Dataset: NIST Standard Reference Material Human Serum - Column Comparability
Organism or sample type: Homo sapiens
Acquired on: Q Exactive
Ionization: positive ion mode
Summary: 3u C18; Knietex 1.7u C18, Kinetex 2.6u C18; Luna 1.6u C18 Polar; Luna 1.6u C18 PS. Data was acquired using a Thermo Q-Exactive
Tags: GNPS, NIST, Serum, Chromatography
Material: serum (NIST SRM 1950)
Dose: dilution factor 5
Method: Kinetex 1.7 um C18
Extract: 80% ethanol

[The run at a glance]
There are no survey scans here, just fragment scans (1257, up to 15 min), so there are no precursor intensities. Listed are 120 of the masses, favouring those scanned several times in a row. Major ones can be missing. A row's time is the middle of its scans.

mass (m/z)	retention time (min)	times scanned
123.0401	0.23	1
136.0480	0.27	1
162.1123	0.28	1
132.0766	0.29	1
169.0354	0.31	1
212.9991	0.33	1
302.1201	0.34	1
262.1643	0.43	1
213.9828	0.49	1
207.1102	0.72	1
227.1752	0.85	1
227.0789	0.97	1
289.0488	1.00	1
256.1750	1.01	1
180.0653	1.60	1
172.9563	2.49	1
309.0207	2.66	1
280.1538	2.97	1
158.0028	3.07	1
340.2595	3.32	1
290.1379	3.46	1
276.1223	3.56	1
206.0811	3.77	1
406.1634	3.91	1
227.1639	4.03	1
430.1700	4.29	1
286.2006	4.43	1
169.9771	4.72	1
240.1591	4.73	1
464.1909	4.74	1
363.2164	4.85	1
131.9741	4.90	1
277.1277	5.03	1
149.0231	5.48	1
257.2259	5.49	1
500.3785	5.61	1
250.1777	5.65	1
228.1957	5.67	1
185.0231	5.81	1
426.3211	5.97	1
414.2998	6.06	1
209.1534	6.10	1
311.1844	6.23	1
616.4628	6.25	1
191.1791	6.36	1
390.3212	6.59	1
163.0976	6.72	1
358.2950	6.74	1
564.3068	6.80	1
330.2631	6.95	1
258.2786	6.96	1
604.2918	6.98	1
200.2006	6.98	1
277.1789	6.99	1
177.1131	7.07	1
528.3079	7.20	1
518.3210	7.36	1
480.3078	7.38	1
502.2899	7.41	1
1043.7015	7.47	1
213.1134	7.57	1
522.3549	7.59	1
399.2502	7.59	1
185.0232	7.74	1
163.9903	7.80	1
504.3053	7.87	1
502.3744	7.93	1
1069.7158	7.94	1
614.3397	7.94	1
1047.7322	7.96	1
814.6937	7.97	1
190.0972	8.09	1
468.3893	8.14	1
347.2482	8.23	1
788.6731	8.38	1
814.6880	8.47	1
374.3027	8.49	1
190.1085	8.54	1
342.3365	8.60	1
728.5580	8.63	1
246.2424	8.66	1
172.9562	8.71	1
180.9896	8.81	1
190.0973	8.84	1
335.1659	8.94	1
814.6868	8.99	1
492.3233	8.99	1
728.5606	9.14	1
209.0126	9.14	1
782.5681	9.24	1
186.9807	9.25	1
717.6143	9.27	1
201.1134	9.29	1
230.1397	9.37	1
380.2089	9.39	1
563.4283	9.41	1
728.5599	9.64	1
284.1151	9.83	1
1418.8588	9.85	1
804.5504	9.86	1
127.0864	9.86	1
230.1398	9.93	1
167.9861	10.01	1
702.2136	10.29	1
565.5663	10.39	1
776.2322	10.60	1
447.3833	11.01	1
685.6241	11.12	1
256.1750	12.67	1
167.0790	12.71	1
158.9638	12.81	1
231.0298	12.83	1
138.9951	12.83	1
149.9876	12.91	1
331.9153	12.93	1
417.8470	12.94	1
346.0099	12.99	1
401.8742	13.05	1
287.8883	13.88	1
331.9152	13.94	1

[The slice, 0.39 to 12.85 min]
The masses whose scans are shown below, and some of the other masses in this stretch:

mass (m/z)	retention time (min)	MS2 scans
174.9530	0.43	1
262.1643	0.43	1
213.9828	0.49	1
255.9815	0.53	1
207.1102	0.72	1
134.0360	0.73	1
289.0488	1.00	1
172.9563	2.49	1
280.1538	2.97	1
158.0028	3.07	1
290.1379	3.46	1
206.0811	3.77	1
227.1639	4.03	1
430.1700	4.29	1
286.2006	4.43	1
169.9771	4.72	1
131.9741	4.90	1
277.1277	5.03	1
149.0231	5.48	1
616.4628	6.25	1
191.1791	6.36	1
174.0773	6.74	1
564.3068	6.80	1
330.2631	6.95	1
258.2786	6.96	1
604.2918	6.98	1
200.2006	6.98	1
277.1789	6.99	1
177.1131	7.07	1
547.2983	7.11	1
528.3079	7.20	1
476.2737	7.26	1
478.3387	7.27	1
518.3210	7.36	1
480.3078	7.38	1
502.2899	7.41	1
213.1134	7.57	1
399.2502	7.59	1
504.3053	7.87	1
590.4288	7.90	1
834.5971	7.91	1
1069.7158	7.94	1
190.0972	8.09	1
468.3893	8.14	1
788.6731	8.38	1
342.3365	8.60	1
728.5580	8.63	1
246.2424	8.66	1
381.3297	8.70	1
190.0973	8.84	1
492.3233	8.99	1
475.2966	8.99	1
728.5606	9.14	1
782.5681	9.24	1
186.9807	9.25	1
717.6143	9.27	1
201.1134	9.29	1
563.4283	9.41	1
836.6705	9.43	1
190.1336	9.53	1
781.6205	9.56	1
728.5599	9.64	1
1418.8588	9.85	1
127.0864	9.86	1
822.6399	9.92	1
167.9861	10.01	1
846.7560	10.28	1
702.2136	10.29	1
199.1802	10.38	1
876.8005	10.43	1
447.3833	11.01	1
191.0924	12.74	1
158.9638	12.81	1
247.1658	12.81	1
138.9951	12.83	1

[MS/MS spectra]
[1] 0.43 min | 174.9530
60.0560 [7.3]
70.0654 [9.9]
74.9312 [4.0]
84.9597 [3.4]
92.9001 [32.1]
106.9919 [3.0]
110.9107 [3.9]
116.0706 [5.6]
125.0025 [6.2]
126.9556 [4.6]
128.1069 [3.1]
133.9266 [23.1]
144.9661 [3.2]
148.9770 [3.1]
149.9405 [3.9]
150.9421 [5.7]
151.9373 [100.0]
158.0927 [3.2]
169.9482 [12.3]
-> Reads as inorganic or metal-containing ion. Estimated probability 0.80.

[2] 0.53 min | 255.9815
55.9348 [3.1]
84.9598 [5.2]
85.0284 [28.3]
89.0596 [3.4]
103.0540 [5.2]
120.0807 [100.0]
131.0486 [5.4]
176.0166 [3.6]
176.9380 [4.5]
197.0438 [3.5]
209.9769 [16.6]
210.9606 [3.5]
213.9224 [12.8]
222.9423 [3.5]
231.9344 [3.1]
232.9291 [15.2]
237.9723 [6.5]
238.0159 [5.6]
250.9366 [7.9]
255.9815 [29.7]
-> Mass differences fit CH2O2 to 209.9769. No formula scored well. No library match.

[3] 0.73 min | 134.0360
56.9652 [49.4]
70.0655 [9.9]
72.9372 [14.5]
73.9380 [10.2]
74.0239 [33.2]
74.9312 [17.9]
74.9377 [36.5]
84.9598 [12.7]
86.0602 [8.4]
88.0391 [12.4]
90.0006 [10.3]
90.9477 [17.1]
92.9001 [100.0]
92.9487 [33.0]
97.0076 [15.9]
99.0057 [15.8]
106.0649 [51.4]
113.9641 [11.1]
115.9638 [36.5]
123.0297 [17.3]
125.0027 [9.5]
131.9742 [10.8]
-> No formula scored well. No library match.

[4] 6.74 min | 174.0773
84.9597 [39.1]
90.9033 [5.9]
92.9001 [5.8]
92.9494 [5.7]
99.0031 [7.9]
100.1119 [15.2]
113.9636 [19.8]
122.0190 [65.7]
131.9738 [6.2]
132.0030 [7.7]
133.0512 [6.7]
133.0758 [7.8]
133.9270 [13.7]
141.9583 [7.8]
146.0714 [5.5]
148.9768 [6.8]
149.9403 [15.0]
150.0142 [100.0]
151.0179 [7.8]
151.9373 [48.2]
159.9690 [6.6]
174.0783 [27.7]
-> No formula scored well. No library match.

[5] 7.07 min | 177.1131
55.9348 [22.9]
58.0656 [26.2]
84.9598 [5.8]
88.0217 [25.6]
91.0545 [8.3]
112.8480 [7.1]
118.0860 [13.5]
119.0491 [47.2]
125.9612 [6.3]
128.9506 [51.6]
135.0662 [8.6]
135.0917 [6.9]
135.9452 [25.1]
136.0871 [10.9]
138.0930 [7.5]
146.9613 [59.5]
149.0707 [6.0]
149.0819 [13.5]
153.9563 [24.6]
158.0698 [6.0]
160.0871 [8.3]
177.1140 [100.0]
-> Ion formula probably C9H13N4+. This spectrum alone may not be enough to confirm it.

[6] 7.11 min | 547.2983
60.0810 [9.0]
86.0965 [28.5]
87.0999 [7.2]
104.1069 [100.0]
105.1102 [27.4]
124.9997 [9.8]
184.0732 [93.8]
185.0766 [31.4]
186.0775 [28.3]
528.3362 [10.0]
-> No formula scored well. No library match.

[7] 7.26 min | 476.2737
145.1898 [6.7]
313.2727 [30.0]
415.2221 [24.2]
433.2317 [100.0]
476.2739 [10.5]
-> A weak lead: LPE 16:0, C21H44NO7P, [M+Na]+. Estimated probability 0.60.
Peak assignments: 313.2727 C19H37O3+; 415.2221 C19H37NaO6P+; 433.2317 C19H39NaO7P+; 476.2739 precursor

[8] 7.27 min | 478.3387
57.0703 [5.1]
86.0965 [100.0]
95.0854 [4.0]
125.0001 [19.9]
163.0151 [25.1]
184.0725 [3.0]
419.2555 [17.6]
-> No formula scored well. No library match.

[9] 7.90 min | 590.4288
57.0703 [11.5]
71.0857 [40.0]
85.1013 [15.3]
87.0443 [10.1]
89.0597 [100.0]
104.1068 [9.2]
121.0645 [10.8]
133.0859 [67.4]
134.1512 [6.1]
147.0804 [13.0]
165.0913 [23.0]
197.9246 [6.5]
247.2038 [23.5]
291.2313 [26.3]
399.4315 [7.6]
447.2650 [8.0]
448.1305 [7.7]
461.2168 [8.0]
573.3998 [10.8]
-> Tentatively CCCCCCCCCc1ccc(OCCOCCOCCOCCOCCOCCOCCOCCO)cc1 or a related isomer (C31H56O9, [M+NH4]+). Estimated probability 0.53. Likely class: Phenol ethers.
Peak assignments: 57.0703 C4H9+; 71.0857 C5H11+; 85.1013 C6H13+; 87.0443 C4H7O2+; 121.0645 C8H9O+; 147.0804 C10H11O+; 165.0913 C10H13O2+; 291.2313 C19H31O2+; 573.3998 C31H57O9+
Chance of each structure for C31H56O9 [M+NH4]+: CCCCCCCCCc1ccc(OCCOCCOCCOCCOCCOCCOCCOCCO)cc1: 42%; CCCCCCC(C)(C)c1ccc(OCCOCCOCCOCCOCCOCCOCCOCCO)cc1: 7%; CCC(C)CCC(CC)c1ccc(OCCOCCOCCOCCOCCOCCOCCOCCO)cc1: 3%; something else: 48%

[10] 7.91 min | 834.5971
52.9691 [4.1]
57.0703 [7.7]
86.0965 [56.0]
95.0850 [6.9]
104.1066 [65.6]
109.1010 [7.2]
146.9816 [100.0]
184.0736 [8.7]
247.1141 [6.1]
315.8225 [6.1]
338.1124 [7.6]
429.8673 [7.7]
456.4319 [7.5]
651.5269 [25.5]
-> Ion formula probably C46H86NNaO8P+. Estimated probability 0.63. Likely class: Glycerophospholipids.
Peak assignments: 57.0703 C4H9+; 86.0965 C5H12N+; 95.0850 C7H11+; 104.1066 C5H14NO+; 109.1010 C8H13+; 146.9816 C2H5NaO4P+; 338.1124 C14H22NNaO5P+

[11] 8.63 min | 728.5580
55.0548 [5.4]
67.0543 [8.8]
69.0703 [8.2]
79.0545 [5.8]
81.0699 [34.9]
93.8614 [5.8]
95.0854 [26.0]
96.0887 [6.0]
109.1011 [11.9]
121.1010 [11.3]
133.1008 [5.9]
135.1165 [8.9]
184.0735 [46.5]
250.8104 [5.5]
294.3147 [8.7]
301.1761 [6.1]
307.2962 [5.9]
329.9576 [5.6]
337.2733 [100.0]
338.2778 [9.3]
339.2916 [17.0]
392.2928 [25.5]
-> Likely formula C41H78NO7P ([M+H]+, ion C41H79NO7P+). Estimated probability 0.87. Likely class: Glycerophospholipids.
Peak assignments: 55.0548 C4H7+; 67.0543 C5H7+; 69.0703 C5H9+; 79.0545 C6H7+; 81.0699 C6H9+; 95.0854 C7H11+; 109.1011 C8H13+; 121.1010 C9H13+; 133.1008 C10H13+; 135.1165 C10H15+; 184.0735 C5H15NO4P+; 294.3147 C20H40N+; 337.2733 C21H37O3+; 339.2916 C24H37N+•; 392.2928 C20H43NO4P+

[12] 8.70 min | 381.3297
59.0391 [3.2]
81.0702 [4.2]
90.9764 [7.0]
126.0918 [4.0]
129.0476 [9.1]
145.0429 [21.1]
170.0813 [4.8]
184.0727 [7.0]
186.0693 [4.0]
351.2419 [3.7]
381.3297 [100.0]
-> No formula scored well. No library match.

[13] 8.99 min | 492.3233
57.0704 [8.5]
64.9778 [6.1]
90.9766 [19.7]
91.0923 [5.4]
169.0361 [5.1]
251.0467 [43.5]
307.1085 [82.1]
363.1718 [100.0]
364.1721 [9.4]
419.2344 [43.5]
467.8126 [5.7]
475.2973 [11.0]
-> Tentatively bis(2,4-ditert-butylphenyl) hydrogen phosphate, CC(C)(C)c1ccc(OP(=O)(O)Oc2ccc(C(C)(C)C)cc2C(C)(C)C)c(C(C)(C)C)c1 or a related isomer (C28H43O4P, [M+NH4]+). Estimated probability 0.51. Likely class: Organic phosphoric acids and derivatives.
Peak assignments: 57.0704 C4H9+; 251.0467 C12H12O4P+; 307.1085 C16H20O4P+; 363.1718 C20H28O4P+; 419.2344 C24H36O4P+; 475.2973 C28H44O4P+
Chance of each structure for C28H43O4P [M+NH4]+: bis(2,4-ditert-butylphenyl) hydrogen phosphate, CC(C)(C)c1ccc(OP(=O)(O)Oc2ccc(C(C)(C)C)cc2C(C)(C)C)c(C(C)(C)C)c1: 42%; bis(2,6-ditert-butylphenyl) hydrogen phosphate, CC(C)(C)c1cccc(C(C)(C)C)c1OP(=O)(O)Oc1c(C(C)(C)C)cccc1C(C)(C)C: 4%; bis(3,5-ditert-butylphenyl) hydrogen phosphate, CC(C)(C)c1cc(OP(=O)(O)Oc2cc(C(C)(C)C)cc(C(C)(C)C)c2)cc(C(C)(C)C)c1: 3%; something else: 51%

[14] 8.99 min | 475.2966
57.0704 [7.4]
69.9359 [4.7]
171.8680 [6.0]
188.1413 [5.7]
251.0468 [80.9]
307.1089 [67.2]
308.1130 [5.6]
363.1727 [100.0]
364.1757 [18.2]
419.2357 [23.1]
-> Elutes with scan 13, and the two masses fit one molecule, C28H43O4P, as [M+NH4]+ there and [M+H]+ here. So this ion is probably C28H44O4P+.
Peak assignments: 57.0704 C4H9+; 251.0468 C12H12O4P+; 307.1089 C16H20O4P+; 363.1727 C20H28O4P+; 419.2357 C24H36O4P+

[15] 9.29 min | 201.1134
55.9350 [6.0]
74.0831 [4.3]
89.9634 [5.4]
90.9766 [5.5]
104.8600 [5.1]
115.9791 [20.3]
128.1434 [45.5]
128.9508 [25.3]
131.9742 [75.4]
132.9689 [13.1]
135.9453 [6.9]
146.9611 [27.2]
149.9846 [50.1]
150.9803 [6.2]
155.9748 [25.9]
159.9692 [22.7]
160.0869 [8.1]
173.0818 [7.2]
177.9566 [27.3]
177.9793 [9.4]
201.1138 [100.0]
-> No formula scored well. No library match.

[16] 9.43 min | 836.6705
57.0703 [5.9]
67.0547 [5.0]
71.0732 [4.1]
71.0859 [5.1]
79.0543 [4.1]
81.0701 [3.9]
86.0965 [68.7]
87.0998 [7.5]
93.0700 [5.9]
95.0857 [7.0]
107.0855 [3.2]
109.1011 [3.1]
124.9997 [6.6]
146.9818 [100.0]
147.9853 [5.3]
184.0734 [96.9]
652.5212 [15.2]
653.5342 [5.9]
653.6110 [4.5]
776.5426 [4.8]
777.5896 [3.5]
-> The ion is C47H93N2NaO6P+. Estimated probability 0.98. Likely class: Sphingolipids. The selected precursor is its M+1 isotope peak.

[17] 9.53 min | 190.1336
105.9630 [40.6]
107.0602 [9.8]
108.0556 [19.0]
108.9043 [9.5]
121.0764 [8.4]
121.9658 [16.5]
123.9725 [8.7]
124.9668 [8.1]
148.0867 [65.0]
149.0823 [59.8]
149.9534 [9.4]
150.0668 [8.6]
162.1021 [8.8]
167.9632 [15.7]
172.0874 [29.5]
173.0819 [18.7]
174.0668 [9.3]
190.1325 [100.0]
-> Ion formula probably C11H16N3+. This spectrum alone may not be enough to confirm it.

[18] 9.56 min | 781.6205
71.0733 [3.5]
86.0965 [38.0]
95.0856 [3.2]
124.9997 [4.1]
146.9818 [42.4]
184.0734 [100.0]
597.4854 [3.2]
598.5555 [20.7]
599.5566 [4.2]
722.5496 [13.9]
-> Mass differences fit C3H9N to 722.5496. No formula scored well. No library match.

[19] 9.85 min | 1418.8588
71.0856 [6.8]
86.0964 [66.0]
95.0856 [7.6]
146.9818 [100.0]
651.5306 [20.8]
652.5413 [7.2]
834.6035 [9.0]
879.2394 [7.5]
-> No formula scored well. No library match.

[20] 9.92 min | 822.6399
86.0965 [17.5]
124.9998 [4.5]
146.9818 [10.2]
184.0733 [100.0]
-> Likely formula C48H88NO7P ([M+H]+, ion C48H89NO7P+). Estimated probability 0.99. Likely class: Glycerophospholipids.
Peak assignments: 86.0965 C5H12N+; 124.9998 C2H6O4P+; 184.0733 C5H15NO4P+

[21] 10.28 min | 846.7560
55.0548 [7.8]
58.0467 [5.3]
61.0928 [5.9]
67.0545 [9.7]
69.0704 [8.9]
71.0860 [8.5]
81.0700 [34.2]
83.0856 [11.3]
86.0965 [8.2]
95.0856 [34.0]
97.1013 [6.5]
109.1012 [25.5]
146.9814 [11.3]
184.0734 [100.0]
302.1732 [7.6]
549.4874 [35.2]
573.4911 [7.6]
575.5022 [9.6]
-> triacylglycerol; TG 50:3; C53H96O6; [M+NH4]+.
Peak assignments: 55.0548 C4H7+; 67.0545 C5H7+; 69.0704 C5H9+; 71.0860 C5H11+; 81.0700 C6H9+; 83.0856 C6H11+; 95.0856 C7H11+; 97.1013 C7H13+; 109.1012 C8H13+; 549.4874 C35H65O4+; 575.5022 C37H67O4+

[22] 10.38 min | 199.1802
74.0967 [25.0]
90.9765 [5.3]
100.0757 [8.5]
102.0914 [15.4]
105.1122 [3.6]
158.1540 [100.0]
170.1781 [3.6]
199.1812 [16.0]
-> The ion is C11H23N2O+. Estimated probability 0.99. Likely class: Organic carbonic acids and derivatives.
Peak assignments: 74.0967 C4H12N+; 100.0757 C5H10NO+; 102.0914 C5H12NO+; 158.1540 C9H20NO+; 199.1812 precursor

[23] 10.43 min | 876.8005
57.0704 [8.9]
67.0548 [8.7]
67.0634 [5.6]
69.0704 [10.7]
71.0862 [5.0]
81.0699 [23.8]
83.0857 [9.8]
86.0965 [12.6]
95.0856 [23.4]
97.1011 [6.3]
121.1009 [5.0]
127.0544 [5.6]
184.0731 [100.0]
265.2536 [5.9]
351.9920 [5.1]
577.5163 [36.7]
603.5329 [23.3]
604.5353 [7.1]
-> The ion is best explained as C55H106NO6+.
Peak assignments: 57.0704 C4H9+; 67.0548 C5H7+; 69.0704 C5H9+; 71.0862 C5H11+; 81.0699 C6H9+; 83.0857 C6H11+; 86.0965 C5H12N+; 95.0856 C7H11+; 97.1011 C7H13+; 121.1009 C9H13+; 127.0544 C10H7+; 603.5329 C39H71O4+

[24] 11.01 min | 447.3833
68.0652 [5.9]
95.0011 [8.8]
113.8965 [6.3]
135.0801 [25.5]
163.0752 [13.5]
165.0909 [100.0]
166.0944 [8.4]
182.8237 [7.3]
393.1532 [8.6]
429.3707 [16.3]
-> Likely formula C29H50O3 ([M+H]+, ion C29H51O3+). Estimated probability 0.83. Likely class: Prenol lipids.
Peak assignments: 135.0801 C9H11O+; 163.0752 C10H11O2+; 165.0909 C10H13O2+
Chance of each structure for C29H50O3 [M+H]+: Tocopherylquinone, CC1=C(C)C(=O)C(CCC(C)(O)CCCC(C)CCCC(C)CCCC(C)C)=C(C)C1=O: 50%; CC1=C(C)C(=O)C2(CCC(C)CCCC(C)CCCC(C)CCCC(C)C)OC2(C)C1=O: 6%; CC1=C(C)C2=C(CCC(C)(CCCC(C)CCCC(C)CCCC(C)C)O2)C(C)(O)C1=O: 6%; Cc1c(O)c(C)c2c(c1CO)OC(C)(CCCC(C)CCCC(C)CCCC(C)C)CC2: 5%; CC1=C(C)C(C)(O)C(=O)C2=C1OC(C)(CCCC(C)CCCC(C)CCCC(C)C)CC2: 4%; something else: 29%

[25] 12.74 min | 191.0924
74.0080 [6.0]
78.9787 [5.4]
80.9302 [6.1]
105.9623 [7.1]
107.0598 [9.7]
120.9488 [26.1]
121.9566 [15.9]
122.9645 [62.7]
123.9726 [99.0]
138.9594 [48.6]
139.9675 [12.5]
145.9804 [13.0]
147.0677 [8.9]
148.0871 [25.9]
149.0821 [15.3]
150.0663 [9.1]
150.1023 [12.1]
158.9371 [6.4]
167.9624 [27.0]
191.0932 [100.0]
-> Ion formula probably C9H11N4O+. May be an in-source fragment. Much of the strong signal is not assigned to this ion.

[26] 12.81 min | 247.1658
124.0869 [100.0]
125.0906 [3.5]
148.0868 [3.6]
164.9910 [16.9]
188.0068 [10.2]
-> Ion formula probably C12H19N6+. Estimated probability 0.74.
Peak assignments: 124.0869 C6H10N3+

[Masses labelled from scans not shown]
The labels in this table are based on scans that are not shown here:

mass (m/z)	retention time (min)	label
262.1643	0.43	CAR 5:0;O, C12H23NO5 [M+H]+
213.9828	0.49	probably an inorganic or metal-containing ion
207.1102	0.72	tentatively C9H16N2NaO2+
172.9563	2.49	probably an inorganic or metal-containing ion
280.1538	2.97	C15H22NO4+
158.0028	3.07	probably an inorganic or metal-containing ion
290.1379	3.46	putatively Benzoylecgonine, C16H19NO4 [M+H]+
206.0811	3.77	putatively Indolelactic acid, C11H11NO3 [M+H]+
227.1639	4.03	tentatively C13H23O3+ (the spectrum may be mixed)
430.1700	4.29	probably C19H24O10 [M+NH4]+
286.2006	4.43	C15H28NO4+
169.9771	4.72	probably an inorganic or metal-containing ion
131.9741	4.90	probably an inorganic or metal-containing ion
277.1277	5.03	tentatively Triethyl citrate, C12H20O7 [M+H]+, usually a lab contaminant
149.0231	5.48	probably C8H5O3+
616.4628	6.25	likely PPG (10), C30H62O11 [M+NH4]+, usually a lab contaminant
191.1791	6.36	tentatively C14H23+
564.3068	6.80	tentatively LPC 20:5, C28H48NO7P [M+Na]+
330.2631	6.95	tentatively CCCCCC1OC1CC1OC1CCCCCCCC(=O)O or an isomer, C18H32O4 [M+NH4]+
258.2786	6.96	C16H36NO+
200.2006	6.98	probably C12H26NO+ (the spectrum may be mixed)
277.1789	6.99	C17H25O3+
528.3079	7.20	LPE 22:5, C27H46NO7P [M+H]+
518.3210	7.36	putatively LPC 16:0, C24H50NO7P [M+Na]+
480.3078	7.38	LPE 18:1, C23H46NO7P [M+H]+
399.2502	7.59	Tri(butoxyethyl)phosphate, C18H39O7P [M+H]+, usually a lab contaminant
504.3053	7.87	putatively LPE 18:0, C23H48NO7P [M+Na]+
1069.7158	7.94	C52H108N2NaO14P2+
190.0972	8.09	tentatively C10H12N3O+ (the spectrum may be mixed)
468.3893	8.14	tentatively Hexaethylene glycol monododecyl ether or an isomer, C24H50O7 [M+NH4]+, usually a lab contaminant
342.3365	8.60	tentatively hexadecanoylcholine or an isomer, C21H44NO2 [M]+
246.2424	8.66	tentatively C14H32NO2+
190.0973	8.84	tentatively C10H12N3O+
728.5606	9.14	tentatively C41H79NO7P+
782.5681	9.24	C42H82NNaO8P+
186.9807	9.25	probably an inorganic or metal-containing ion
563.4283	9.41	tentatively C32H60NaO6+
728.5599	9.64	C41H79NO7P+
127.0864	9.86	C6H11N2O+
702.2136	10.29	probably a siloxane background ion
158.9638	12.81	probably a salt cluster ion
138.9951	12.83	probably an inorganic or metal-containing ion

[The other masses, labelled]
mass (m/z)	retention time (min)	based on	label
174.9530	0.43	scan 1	probably an inorganic or metal-containing ion
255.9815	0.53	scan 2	unassigned
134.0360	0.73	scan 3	unassigned
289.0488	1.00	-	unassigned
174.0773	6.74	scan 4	unassigned
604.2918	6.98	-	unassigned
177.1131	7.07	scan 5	tentatively C9H13N4+
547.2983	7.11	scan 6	unassigned
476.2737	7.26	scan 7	tentatively LPE 16:0, C21H44NO7P [M+Na]+
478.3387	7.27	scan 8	unassigned
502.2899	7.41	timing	probably [M+Na]+ of the molecule that gives 480.3078 (LPE 18:1)
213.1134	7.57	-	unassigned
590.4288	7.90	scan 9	tentatively CCCCCCCCCc1ccc(OCCOCCOCCOCCOCCOCCOCCOCCO)cc1 or an isomer, C31H56O9 [M+NH4]+, usually a lab contaminant
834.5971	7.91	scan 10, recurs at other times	tentatively C46H86NNaO8P+ (perhaps background, or a peak's tail)
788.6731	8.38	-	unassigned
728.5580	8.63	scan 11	probably C41H78NO7P [M+H]+
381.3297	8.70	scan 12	unassigned
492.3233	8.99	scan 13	tentatively bis(2,4-ditert-butylphenyl) hydrogen phosphate or an isomer, C28H43O4P [M+NH4]+, usually a lab contaminant
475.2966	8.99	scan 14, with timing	probably [M+H]+ of the molecule that gives 492.3233 (C28H43O4P), usually a lab contaminant
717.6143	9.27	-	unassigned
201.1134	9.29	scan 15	unassigned
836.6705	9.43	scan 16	perhaps an isotope peak of C47H93N2NaO6P+
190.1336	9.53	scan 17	tentatively C11H16N3+
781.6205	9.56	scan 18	unassigned
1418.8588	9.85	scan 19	unassigned
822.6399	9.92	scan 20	probably C48H88NO7P [M+H]+
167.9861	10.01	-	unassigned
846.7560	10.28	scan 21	TG 50:3, C53H96O6 [M+NH4]+
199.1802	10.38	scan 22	C11H23N2O+
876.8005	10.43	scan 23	C55H106NO6+
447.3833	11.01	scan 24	probably C29H50O3 [M+H]+
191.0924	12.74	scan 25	tentatively C9H11N4O+ (the spectrum may be mixed)
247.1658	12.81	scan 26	tentatively C12H19N6+

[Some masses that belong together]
- At 7.38 min, 2 masses probably come from one molecule, LPE 18:1 (C23H46NO7P): 480.3078 [M+H]+ and 502.2899 [M+Na]+.
- At 8.99 min, 2 masses probably come from one molecule, tentatively bis(2,4-ditert-butylphenyl) hydrogen phosphate or an isomer (C28H43O4P), usually a lab contaminant: 492.3233 [M+NH4]+ and 475.2966 [M+H]+.